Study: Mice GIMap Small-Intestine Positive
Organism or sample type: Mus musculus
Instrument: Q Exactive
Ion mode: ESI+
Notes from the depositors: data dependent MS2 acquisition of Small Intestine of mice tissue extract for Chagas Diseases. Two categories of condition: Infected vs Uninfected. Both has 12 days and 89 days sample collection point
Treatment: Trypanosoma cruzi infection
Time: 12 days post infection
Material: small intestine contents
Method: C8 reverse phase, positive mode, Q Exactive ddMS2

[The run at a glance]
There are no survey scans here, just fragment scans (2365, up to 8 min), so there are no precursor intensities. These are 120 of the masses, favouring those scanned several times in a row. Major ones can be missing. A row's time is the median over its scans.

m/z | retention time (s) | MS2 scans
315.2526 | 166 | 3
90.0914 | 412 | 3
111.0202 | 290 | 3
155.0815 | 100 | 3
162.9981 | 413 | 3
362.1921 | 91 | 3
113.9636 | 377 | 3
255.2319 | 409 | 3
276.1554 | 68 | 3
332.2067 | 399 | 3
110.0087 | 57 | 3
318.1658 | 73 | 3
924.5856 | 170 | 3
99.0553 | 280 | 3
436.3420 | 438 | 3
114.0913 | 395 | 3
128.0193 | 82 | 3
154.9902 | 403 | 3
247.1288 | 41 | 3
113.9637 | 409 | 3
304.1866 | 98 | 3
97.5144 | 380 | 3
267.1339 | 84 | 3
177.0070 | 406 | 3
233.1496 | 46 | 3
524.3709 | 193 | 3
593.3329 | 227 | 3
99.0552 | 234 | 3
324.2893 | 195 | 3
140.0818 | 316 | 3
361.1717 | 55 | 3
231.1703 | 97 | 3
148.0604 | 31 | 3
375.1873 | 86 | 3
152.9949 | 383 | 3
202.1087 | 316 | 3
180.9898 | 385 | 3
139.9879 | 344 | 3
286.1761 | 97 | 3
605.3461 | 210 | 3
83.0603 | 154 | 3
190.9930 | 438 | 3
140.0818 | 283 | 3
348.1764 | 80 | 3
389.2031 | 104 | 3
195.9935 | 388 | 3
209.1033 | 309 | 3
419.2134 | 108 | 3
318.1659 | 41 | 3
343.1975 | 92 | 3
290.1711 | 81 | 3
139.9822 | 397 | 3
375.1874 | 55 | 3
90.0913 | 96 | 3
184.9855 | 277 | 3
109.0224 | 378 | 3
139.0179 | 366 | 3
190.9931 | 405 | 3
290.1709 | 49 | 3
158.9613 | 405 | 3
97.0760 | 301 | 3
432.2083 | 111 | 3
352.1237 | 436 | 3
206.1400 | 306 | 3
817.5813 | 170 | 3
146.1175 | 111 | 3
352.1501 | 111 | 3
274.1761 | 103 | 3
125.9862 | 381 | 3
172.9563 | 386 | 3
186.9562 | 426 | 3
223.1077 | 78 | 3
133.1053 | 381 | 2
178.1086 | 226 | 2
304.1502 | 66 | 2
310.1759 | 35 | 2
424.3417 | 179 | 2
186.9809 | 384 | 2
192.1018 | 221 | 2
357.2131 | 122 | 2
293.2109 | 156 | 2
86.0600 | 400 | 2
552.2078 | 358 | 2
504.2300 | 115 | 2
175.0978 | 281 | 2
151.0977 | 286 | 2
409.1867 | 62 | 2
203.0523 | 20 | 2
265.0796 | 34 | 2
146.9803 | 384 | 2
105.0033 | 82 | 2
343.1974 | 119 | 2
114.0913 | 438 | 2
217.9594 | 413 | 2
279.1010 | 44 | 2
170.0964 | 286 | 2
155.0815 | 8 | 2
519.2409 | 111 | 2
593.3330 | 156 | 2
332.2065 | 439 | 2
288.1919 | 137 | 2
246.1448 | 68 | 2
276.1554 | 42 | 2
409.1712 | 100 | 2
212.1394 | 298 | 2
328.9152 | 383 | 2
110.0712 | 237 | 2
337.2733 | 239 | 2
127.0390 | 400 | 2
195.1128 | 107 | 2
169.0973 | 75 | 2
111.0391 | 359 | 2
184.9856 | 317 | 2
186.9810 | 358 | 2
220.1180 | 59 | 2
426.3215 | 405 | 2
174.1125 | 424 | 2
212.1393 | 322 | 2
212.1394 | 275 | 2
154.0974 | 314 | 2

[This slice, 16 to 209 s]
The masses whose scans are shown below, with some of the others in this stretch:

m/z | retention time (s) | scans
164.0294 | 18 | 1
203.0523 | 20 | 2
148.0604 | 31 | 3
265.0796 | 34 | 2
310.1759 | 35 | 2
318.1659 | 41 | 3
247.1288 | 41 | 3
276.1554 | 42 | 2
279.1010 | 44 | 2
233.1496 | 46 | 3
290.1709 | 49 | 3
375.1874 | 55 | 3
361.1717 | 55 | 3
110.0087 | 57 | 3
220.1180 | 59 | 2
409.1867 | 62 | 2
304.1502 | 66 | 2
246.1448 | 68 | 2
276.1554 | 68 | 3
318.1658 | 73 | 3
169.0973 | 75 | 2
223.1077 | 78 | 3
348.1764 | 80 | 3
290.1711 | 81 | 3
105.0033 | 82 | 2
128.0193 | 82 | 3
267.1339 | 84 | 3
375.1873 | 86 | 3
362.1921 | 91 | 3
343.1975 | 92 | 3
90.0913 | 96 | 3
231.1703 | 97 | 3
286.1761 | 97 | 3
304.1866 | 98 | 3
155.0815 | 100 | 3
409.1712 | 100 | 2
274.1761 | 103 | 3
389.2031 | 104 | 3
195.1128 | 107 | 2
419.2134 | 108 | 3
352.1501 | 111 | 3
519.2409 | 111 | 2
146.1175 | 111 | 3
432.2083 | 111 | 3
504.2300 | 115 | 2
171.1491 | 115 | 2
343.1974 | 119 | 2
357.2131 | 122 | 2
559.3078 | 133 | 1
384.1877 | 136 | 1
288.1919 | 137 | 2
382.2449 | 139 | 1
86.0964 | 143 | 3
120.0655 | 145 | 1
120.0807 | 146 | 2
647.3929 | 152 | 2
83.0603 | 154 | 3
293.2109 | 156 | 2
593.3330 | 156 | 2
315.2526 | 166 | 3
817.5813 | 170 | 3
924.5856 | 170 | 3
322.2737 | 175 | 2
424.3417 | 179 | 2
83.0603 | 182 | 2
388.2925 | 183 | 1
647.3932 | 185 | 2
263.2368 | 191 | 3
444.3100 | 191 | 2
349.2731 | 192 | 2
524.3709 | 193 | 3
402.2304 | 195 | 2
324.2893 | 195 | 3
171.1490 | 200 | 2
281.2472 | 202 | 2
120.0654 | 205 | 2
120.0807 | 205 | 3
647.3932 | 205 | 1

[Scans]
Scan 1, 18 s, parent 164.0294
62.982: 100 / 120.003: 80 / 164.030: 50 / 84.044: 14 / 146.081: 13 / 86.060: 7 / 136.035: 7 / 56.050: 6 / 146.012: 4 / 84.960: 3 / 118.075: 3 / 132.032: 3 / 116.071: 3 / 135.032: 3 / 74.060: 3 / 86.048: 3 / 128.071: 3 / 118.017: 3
No annotation.

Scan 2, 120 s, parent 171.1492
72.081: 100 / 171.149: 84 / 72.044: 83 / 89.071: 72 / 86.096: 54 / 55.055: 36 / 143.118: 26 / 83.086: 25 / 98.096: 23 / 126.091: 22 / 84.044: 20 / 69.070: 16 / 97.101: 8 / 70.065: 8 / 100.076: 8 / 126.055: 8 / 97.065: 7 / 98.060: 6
Ion C9H19N2O+, likely [M+H]+ of C9H18N2O; structure open.
Ranked candidates for C9H18N2O [M+H]+:
  3-Cyclohexyl-1,1-dimethylurea, CN(C)C(=O)NC1CCCCC1: 0.15
  [(E)-hex-2-enyl] N,N-dimethylcarbamimidate, CCCC=CCOC(=N)N(C)C: 0.04
  none of these: 0.81
Annotated peaks:
  55.055 = C4H7+
  69.070 = C5H9+
  70.065 = C4H8N+
  72.044 = C3H6NO+ (C6H13N lost)
  72.081 = C4H10N+ (C5H9NO lost)
  83.086 = C6H11+ (C3H8N2O lost)
  84.044 = C4H6NO+ (C5H13N lost)
  86.096 = C5H12N+ (C4H7NO lost)
  89.071 = C3H9N2O+ (C6H10 lost)
  97.065 = C6H9O+ (C3H10N2 lost)
  97.101 = C7H13+ (C2H6N2O lost)
  98.060 = C5H8NO+ (C4H11N lost)
  98.096 = C6H12N+ (C3H7NO lost)
  100.076 = C5H10NO+ (C4H9N lost)
  126.091 = C7H12NO+ (C2H7N lost)
  143.118 = C7H15N2O+ (C2H4 lost)
  171.149 = C9H19N2O+ precursor

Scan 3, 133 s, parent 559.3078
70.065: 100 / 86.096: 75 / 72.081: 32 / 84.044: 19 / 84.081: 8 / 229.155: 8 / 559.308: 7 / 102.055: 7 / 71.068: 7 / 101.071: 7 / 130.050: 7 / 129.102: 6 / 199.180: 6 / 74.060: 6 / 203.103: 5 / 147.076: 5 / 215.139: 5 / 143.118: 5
Ion C24H43N6O9+, likely [M+H]+ of C24H42N6O9; structure open. A better scan would help confirm this.
Annotated peaks:
  70.065 = C4H8N+
  72.081 = C4H10N+
  74.060 = C3H8NO+
  84.044 = C4H6NO+
  84.081 = C5H10N+
  86.096 = C5H12N+
  101.071 = C4H9N2O+
  102.055 = C4H8NO2+
  129.102 = C6H13N2O+
  130.050 = C5H8NO3+
  143.118 = C7H15N2O+
  147.076 = C5H11N2O3+
  199.180 = C11H23N2O+
  203.103 = C8H15N2O4+
  215.139 = C10H19N2O3+
  229.155 = C11H21N2O3+
  559.308 = C24H43N6O9+ precursor

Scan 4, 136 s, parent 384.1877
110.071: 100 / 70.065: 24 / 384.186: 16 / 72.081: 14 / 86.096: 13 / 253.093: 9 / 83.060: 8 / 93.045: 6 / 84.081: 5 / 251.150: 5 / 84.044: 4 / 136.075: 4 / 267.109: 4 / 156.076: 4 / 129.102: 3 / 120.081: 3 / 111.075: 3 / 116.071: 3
Tentatively CC(C)CC(NC(=O)C(Cc1cnc[nH]1)NC(=O)C(N)CC(=O)O)C(=O)O or a related isomer (C16H25N5O6, [M+H]+). Likely class: Polypeptides.
Annotated peaks:
  70.065 = C4H8N+
  72.081 = C4H10N+
  83.060 = C4H7N2+
  84.044 = C4H6NO+
  84.081 = C5H10N+
  86.096 = C5H12N+
  93.045 = C5H5N2+
  110.071 = C5H8N3+
  136.075 = C8H10NO+
  251.150 = C12H19N4O2+
  253.093 = C10H13N4O4+
  267.109 = C11H15N4O4+
  384.186 = C16H26N5O6+ precursor

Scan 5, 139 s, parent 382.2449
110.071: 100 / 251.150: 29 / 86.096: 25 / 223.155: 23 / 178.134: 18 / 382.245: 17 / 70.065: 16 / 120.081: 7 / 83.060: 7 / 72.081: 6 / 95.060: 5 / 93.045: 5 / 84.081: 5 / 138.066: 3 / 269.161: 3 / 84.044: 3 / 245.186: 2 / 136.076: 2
Ion C18H32N5O4+, likely [M+H]+ of C18H31N5O4; structure open.
Ranked candidates for C18H31N5O4 [M+H]+:
  CC(C)CC(N)C(=O)NC(Cc1cnc[nH]1)C(=O)NC(CC(C)C)C(=O)O: 0.15
  CCC(C)C(NC(=O)C(Cc1cnc[nH]1)NC(=O)C(N)CC(C)C)C(=O)O: 0.09
  CCC(C)C(N)C(=O)NC(Cc1cnc[nH]1)C(=O)NC(CC(C)C)C(=O)O: 0.05
  CCC(C)C(N)C(=O)NC(Cc1cnc[nH]1)C(=O)NC(C(=O)O)C(C)CC: 0.04
  none of these: 0.67
Annotated peaks:
  70.065 = C4H8N+
  72.081 = C4H10N+
  83.060 = C4H7N2+
  84.081 = C5H10N+
  86.096 = C5H12N+
  93.045 = C5H5N2+
  95.060 = C5H7N2+
  110.071 = C5H8N3+
  120.081 = C8H10N+
  178.134 = C10H16N3+
  223.155 = C11H19N4O+
  251.150 = C12H19N4O2+
  382.245 = C18H32N5O4+ precursor

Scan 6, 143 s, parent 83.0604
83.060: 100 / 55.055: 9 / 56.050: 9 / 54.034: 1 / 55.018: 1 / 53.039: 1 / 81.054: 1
Ion C4H7N2+, likely [M+H]+ of C4H6N2; structure open.

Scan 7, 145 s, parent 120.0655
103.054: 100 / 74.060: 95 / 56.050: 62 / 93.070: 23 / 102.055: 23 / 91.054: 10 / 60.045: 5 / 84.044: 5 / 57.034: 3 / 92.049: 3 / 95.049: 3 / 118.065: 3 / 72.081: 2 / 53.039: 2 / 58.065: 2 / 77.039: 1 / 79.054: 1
Ion C4H10NO3+, likely [M+H]+ of C4H9NO3; structure open. Likely class: Carboxylic acids and derivatives.
Ranked candidates for C4H9NO3 [M+H]+:
  threonine, CC(O)C(N)C(=O)O: 0.44
  O=C(O)CNCCO: 0.07
  none of these: 0.49
Annotated peaks:
  56.050 = C3H6N+ (CH2O2 + H2O lost)
  60.045 = C2H6NO+ (C2H4O2 lost)
  74.060 = C3H8NO+ (CH2O2 lost)
  84.044 = C4H6NO+ (2 H2O lost)
  102.055 = C4H8NO2+ (H2O lost)

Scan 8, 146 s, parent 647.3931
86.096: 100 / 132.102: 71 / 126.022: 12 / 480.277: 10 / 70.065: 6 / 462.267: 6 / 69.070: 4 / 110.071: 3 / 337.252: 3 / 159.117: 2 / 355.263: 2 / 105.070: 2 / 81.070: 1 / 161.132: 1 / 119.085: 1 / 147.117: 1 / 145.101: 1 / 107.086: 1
Fragments with one fitting formula: 132.102 C6H14NO2+, 86.096 C5H12N+, 70.065 C4H8N+. Commonly read as 86.096 (leucine or isoleucine immonium), though other structures fit.

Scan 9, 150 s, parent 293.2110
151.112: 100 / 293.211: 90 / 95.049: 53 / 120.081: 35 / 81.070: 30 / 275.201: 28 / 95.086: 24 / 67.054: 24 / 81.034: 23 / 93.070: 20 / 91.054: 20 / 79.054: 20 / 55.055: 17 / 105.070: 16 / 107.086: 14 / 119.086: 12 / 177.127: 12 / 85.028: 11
Precursor loses H2O to 275.201. Fragments with one fitting formula: 151.112 C10H15O+, 119.086 C9H11+, 107.086 C8H11+, 105.070 C8H9+, 95.086 C7H11+, 95.049 C6H7O+, 93.070 C7H9+, 91.054 C7H7+, 85.028 C4H5O2+, 81.070 C6H9+, 81.034 C5H5O+, 79.054 C6H7+, 67.054 C5H7+, 55.055 C4H7+. Commonly read as 91.054 (benzyl or tropylium), though other structures fit.

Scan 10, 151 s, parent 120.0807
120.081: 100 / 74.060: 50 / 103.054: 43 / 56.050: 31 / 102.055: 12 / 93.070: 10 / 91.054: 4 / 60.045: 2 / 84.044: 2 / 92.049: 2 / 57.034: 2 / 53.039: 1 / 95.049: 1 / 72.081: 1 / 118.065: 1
The ion is C8H10N+.
Annotated peaks:
  56.050 = C3H6N+ (C5H4 lost)
  91.054 = C7H7+ (CH3N lost)
  93.070 = C7H9+ (HCN lost)
  103.054 = C8H7+ (NH3 lost)
  120.081 = C8H10N+ precursor

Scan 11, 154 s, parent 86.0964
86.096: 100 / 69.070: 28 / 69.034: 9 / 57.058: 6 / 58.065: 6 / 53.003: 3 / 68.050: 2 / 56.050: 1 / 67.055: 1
Ion C5H12N+, likely [M+H]+ of C5H11N; structure open.
Ranked candidates for C5H11N [M+H]+:
  pentan-2-imine, CCCC(C)=N: 0.05
  Piperidine, C1CCNCC1: 0.05
  none of these: 0.90
Annotated peaks:
  58.065 = C3H8N+ (C2H4 lost)
  69.070 = C5H9+ (NH3 lost)
  86.096 = C5H12N+ precursor

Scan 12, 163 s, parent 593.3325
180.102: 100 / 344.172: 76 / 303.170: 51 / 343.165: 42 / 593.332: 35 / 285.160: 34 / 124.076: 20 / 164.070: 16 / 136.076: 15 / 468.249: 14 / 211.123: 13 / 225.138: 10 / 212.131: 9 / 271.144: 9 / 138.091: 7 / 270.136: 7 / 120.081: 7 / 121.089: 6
Tentatively Urobilinogen, CCC1=C(C)C(Cc2[nH]c(Cc3[nH]c(CC4NC(=O)C(C)=C4CC)c(C)c3CCC(=O)O)c(CCC(=O)O)c2C)NC1=O (C33H44N4O6, [M+H]+).
Ranked candidates for C33H44N4O6 [M+H]+:
  Urobilinogen, CCC1=C(C)C(Cc2[nH]c(Cc3[nH]c(CC4NC(=O)C(C)=C4CC)c(C)c3CCC(=O)O)c(CCC(=O)O)c2C)NC1=O: 0.69
  CCC1=C(C)C(Cc2[nH]c(Cc3[nH]c(CC4NC(=O)C(CC)=C4C)c(C)c3CCC(=O)O)c(CCC(=O)O)c2C)NC1=O: 0.06
  none of these: 0.25
Annotated peaks:
  120.081 = C8H10N+
  124.076 = C7H10NO+
  136.076 = C8H10NO+
  138.091 = C8H12NO+
  164.070 = C9H10NO2+
  180.102 = C10H14NO2+
  211.123 = C14H15N2+
  225.138 = C15H17N2+
  271.144 = C16H19N2O2+
  285.160 = C17H21N2O2+
  303.170 = C17H23N2O3+
  343.165 = C19H23N2O4+
  344.172 = C19H24N2O4+•
  468.249 = C26H34N3O5+
  593.332 = C33H45N4O6+ precursor

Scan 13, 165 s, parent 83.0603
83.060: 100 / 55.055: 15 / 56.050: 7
Ion C4H7N2+, likely [M+H]+ of C4H6N2; structure open.

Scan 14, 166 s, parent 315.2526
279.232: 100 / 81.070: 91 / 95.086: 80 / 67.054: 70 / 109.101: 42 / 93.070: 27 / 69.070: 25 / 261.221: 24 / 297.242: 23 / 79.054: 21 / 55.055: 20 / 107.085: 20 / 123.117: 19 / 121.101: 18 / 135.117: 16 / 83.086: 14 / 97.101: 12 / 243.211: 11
Tentatively the lipid FA 18:1;O2 (C18H34O4, [M+H]+).
Annotated peaks:
  55.055 = C4H7+
  67.054 = C5H7+
  69.070 = C5H9+
  79.054 = C6H7+
  81.070 = C6H9+
  83.086 = C6H11+
  93.070 = C7H9+
  95.086 = C7H11+
  97.101 = C7H13+
  107.085 = C8H11+
  109.101 = C8H13+
  121.101 = C9H13+
  123.117 = C9H15+
  135.117 = C10H15+
  243.211 = C18H27+
  261.221 = C18H29O+ (3 H2O lost)
  279.232 = C18H31O2+ (2 H2O lost)
  297.242 = C18H33O3+ (H2O lost)

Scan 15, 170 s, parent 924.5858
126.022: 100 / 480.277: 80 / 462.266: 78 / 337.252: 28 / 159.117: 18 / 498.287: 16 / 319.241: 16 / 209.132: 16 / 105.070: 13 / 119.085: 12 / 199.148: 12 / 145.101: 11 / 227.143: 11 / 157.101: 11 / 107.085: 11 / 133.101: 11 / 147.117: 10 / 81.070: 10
Fragments with one fitting formula: 159.117 C12H15+, 157.101 C12H13+, 147.117 C11H15+, 145.101 C11H13+, 133.101 C10H13+, 119.085 C9H11+, 107.085 C8H11+, 105.070 C8H9+, 81.070 C6H9+.

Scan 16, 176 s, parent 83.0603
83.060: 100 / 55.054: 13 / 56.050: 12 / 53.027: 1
Ion C4H7N2+, likely [M+H]+ of C4H6N2; structure open.

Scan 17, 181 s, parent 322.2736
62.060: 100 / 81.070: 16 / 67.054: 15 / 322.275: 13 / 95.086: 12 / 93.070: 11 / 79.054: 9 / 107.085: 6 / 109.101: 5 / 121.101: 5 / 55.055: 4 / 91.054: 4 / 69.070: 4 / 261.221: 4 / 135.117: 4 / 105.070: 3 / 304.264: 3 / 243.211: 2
Tentatively the lipid NAE 18:3 (C20H35NO2, [M+H]+).
Annotated peaks:
  55.055 = C4H7+
  62.060 = C2H8NO+
  67.054 = C5H7+
  79.054 = C6H7+
  81.070 = C6H9+
  91.054 = C7H7+
  93.070 = C7H9+
  95.086 = C7H11+
  107.085 = C8H11+
  109.101 = C8H13+
  121.101 = C9H13+
  322.275 = C20H36NO2+ precursor

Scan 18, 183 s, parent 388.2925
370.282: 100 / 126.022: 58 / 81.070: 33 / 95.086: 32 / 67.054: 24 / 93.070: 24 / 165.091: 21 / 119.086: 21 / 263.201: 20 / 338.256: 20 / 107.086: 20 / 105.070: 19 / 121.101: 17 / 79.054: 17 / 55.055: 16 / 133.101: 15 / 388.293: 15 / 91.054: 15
Tentative composition C25H39O3+. The selected precursor is its M+1 isotope peak.

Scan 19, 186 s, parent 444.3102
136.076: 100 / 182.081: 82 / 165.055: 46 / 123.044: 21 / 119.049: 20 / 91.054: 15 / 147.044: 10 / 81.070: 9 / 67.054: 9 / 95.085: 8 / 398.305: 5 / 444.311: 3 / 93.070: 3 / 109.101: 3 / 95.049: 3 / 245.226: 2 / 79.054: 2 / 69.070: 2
Tentatively the lipid FA 18:2 amide of tyrosine (C27H41NO4, [M+H]+).
Annotated peaks:
  67.054 = C5H7+
  81.070 = C6H9+
  91.054 = C7H7+
  95.085 = C7H11+
  119.049 = C8H7O+
  123.044 = C7H7O2+
  136.076 = C8H10NO+
  147.044 = C9H7O2+
  165.055 = C9H9O3+
  182.081 = C9H12NO3+
  398.305 = C26H40NO2+ (CH2O2 lost)
  444.311 = C27H42NO4+ precursor

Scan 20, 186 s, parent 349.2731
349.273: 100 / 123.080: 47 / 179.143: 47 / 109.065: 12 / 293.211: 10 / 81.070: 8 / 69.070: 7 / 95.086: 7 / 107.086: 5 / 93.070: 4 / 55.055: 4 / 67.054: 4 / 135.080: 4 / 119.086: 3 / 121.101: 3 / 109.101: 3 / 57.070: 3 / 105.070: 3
Tentatively 12,15-Epoxy-13,14-dimethyleicosa-10,12,14-trienoic acid, CCCCCc1oc(C=CCCCCCCCCC(=O)O)c(C)c1C or a related isomer (C22H36O3, [M+H]+). Likely class: Fatty Acyls.
Annotated peaks:
  55.055 = C4H7+
  57.070 = C4H9+
  67.054 = C5H7+
  69.070 = C5H9+
  81.070 = C6H9+
  93.070 = C7H9+
  95.086 = C7H11+
  105.070 = C8H9+
  107.086 = C8H11+
  109.065 = C7H9O+
  109.101 = C8H13+
  119.086 = C9H11+
  121.101 = C9H13+
  123.080 = C8H11O+
  135.080 = C9H11O+
  179.143 = C12H19O+
  293.211 = C18H29O3+ (C4H8 lost)
  349.273 = C22H37O3+ precursor

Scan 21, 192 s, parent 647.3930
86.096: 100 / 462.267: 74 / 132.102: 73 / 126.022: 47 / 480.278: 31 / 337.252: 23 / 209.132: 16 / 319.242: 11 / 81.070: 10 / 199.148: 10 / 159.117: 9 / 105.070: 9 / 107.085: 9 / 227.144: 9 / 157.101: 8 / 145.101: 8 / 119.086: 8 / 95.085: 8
Fragments with one fitting formula: 159.117 C12H15+, 157.101 C12H13+, 145.101 C11H13+, 132.102 C6H14NO2+, 119.086 C9H11+, 107.085 C8H11+, 105.070 C8H9+, 95.085 C7H11+, 86.096 C5H12N+, 81.070 C6H9+. Commonly read as 86.096 (leucine or isoleucine immonium), though other structures fit.

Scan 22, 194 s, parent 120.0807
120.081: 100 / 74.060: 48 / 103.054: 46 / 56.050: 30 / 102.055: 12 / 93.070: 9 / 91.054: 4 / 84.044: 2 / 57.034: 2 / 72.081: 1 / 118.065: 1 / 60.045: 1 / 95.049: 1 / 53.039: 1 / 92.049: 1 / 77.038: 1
The ion is C8H10N+. Possibly formed in the source.
Annotated peaks:
  56.050 = C3H6N+ (C5H4 lost)
  91.054 = C7H7+ (CH3N lost)
  93.070 = C7H9+ (HCN lost)
  103.054 = C8H7+ (NH3 lost)
  120.081 = C8H10N+ precursor

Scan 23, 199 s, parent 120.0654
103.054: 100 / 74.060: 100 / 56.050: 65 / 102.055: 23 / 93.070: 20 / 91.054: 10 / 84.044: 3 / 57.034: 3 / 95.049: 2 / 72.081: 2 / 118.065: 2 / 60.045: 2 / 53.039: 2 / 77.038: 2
Ion C4H10NO3+, likely [M+H]+ of C4H9NO3; structure open.
Ranked candidates for C4H9NO3 [M+H]+:
  threonine, CC(O)C(N)C(=O)O: 0.44
  O=C(O)CNCCO: 0.07
  none of these: 0.49
Annotated peaks:
  56.050 = C3H6N+ (CH2O2 + H2O lost)
  74.060 = C3H8NO+ (CH2O2 lost)
  102.055 = C4H8NO2+ (H2O lost)

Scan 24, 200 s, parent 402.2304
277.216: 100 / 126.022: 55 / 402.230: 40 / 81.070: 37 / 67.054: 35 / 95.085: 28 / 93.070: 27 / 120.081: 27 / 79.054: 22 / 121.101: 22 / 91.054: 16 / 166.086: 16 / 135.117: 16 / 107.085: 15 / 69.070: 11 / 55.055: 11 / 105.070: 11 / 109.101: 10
Tentatively the lipid FA 18:3;O amide of taurine (C20H35NO5S, [M+H]+).
Annotated peaks:
  55.055 = C4H7+
  67.054 = C5H7+
  69.070 = C5H9+
  79.054 = C6H7+
  81.070 = C6H9+
  91.054 = C7H7+
  93.070 = C7H9+
  95.085 = C7H11+
  105.070 = C8H9+
  107.085 = C8H11+
  109.101 = C8H13+
  120.081 = C8H10N+
  121.101 = C9H13+
  126.022 = C2H8NO3S+
  135.117 = C10H15+
  166.086 = C9H12NO2+
  277.216 = C18H29O2+
  402.230 = C20H36NO5S+ precursor

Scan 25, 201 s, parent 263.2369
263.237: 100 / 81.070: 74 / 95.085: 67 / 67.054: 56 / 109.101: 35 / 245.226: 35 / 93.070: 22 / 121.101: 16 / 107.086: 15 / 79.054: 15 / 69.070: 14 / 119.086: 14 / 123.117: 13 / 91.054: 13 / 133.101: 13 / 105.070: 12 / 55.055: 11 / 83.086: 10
The ion is C18H31O+.
Annotated peaks:
  55.055 = C4H7+
  67.054 = C5H7+
  69.070 = C5H9+
  79.054 = C6H7+
  81.070 = C6H9+
  83.086 = C6H11+
  91.054 = C7H7+
  93.070 = C7H9+
  95.085 = C7H11+
  105.070 = C8H9+
  107.086 = C8H11+
  109.101 = C8H13+
  119.086 = C9H11+
  121.101 = C9H13+
  123.117 = C9H15+
  133.101 = C10H13+
  245.226 = C18H29+ (H2O lost)
  263.237 = C18H31O+ precursor

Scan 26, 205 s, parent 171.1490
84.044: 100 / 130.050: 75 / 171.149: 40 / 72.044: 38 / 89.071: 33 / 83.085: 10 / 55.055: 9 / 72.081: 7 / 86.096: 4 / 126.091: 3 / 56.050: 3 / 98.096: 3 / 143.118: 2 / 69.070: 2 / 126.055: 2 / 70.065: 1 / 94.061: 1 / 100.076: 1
Ion C9H19N2O+, likely [M+H]+ of C9H18N2O; structure open.
Annotated peaks:
  55.055 = C4H7+
  72.044 = C3H6NO+ (C6H13N lost)
  72.081 = C4H10N+ (C5H9NO lost)
  83.085 = C6H11+ (C3H8N2O lost)
  84.044 = C4H6NO+ (C5H13N lost)
  86.096 = C5H12N+ (C4H7NO lost)
  89.071 = C3H9N2O+ (C6H10 lost)
  171.149 = C9H19N2O+ precursor

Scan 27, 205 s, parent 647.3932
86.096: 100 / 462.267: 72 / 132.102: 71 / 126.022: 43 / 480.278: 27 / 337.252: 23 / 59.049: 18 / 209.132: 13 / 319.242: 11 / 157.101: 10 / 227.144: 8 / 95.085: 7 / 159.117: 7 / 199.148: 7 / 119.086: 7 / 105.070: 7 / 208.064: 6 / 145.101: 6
Fragments with one fitting formula: 159.117 C12H15+, 157.101 C12H13+, 145.101 C11H13+, 132.102 C6H14NO2+, 119.086 C9H11+, 105.070 C8H9+, 95.085 C7H11+, 86.096 C5H12N+, 59.049 C3H7O+. Commonly read as 86.096 (leucine or isoleucine immonium), though other structures fit.

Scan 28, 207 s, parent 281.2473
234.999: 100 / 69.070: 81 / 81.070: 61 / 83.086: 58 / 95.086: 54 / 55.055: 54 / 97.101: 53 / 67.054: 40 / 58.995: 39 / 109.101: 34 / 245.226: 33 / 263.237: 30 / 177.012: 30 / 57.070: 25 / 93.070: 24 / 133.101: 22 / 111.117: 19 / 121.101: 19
The ion is C18H33O2+.
Annotated peaks:
  55.055 = C4H7+
  57.070 = C4H9+
  67.054 = C5H7+
  69.070 = C5H9+
  81.070 = C6H9+
  83.086 = C6H11+
  93.070 = C7H9+
  95.086 = C7H11+
  97.101 = C7H13+
  109.101 = C8H13+
  111.117 = C8H15+
  121.101 = C9H13+
  133.101 = C10H13+
  245.226 = C18H29+ (2 H2O lost)
  263.237 = C18H31O+ (H2O lost)

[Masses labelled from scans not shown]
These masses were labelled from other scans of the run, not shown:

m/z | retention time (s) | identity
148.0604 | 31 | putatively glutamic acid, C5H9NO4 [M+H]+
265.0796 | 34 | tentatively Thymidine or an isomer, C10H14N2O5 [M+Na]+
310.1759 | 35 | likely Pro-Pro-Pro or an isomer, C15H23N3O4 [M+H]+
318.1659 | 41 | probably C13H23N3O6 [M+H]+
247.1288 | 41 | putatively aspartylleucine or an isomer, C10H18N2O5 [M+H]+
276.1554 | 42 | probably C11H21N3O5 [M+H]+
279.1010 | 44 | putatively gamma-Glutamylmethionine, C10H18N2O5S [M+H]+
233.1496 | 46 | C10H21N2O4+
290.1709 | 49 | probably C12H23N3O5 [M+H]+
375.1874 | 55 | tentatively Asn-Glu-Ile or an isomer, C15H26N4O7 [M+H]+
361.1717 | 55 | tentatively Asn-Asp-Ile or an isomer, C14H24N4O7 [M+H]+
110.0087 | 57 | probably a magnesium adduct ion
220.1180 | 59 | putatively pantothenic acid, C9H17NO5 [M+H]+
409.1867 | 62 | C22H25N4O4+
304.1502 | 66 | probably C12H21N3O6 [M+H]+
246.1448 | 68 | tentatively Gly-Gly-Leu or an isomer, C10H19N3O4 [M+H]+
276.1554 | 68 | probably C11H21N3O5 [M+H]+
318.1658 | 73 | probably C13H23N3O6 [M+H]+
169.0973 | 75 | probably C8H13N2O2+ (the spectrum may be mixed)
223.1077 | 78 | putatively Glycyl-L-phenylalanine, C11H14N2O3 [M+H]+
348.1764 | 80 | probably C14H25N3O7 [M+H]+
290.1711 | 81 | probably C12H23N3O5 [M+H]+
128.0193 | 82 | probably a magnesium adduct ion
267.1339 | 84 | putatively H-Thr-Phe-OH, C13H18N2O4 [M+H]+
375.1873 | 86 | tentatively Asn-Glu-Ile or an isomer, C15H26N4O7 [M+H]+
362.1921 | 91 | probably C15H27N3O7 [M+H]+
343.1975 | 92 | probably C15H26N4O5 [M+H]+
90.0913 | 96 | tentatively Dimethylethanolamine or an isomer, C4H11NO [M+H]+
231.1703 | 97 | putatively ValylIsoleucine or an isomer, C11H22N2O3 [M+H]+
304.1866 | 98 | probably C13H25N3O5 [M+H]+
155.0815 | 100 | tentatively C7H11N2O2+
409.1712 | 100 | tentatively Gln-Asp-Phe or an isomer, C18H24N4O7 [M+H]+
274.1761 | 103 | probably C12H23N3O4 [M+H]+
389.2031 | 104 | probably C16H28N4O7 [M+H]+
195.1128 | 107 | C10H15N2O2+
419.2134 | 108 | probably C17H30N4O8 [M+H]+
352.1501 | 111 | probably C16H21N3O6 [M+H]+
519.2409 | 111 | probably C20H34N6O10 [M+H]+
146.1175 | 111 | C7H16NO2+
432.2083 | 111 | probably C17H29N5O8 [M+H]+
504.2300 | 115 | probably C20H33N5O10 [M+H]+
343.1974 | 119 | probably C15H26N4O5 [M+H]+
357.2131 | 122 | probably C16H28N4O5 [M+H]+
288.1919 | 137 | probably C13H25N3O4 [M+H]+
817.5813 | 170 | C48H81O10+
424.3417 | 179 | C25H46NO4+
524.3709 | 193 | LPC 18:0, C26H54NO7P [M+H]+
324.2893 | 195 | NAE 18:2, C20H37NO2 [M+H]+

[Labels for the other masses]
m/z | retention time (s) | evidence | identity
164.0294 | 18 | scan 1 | unknown
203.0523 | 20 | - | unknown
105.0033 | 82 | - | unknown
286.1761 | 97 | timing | probably [M+H-H2O]+ of the molecule that gives 304.1866 (C13H25N3O5)
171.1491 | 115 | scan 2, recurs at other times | probably C9H18N2O [M+H]+ (perhaps background, or a peak's tail)
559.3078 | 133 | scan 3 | probably C24H42N6O9 [M+H]+
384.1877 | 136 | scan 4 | tentatively CC(C)CC(NC(=O)C(Cc1cnc[nH]1)NC(=O)C(N)CC(=O)O)C(=O)O or an isomer, C16H25N5O6 [M+H]+
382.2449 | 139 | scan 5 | probably C18H31N5O4 [M+H]+
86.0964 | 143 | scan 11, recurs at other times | probably C5H11N [M+H]+ (perhaps background, or a peak's tail)
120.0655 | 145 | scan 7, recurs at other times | probably C4H9NO3 [M+H]+ (perhaps background, or a peak's tail)
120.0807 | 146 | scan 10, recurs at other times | C8H10N+ (perhaps background, or a peak's tail)
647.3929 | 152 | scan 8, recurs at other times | unknown (perhaps background, or a peak's tail)
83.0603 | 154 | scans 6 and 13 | probably C4H6N2 [M+H]+
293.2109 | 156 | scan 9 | unknown
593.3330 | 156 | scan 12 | tentatively Urobilinogen, C33H44N4O6 [M+H]+
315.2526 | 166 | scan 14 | tentatively FA 18:1;O2, C18H34O4 [M+H]+
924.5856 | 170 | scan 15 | unknown
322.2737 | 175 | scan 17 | tentatively NAE 18:3, C20H35NO2 [M+H]+
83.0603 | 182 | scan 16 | probably C4H6N2 [M+H]+
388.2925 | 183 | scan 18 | perhaps an isotope peak of C25H39O3+
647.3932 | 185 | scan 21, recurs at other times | unknown (perhaps background, or a peak's tail)
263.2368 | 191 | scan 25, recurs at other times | C18H31O+ (perhaps background, or a peak's tail)
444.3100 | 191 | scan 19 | tentatively FA 18:2 amide of tyrosine, C27H41NO4 [M+H]+
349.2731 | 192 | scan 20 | tentatively 12,15-Epoxy-13,14-dimethyleicosa-10,12,14-trienoic acid or an isomer, C22H36O3 [M+H]+
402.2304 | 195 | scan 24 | tentatively FA 18:3;O amide of taurine, C20H35NO5S [M+H]+
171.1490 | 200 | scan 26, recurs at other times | probably C9H18N2O [M+H]+ (perhaps background, or a peak's tail)
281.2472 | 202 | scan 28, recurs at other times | C18H33O2+ (perhaps background, or a peak's tail)
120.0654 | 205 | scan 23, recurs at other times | probably C4H9NO3 [M+H]+ (perhaps background, or a peak's tail)
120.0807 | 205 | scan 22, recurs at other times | C8H10N+ (perhaps background, or a peak's tail)
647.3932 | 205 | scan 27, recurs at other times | unknown (perhaps background, or a peak's tail)

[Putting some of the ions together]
- At 98 s, 2 masses probably come from one molecule, C13H25N3O5: 304.1866 [M+H]+ and 286.1761 [M+H-H2O]+.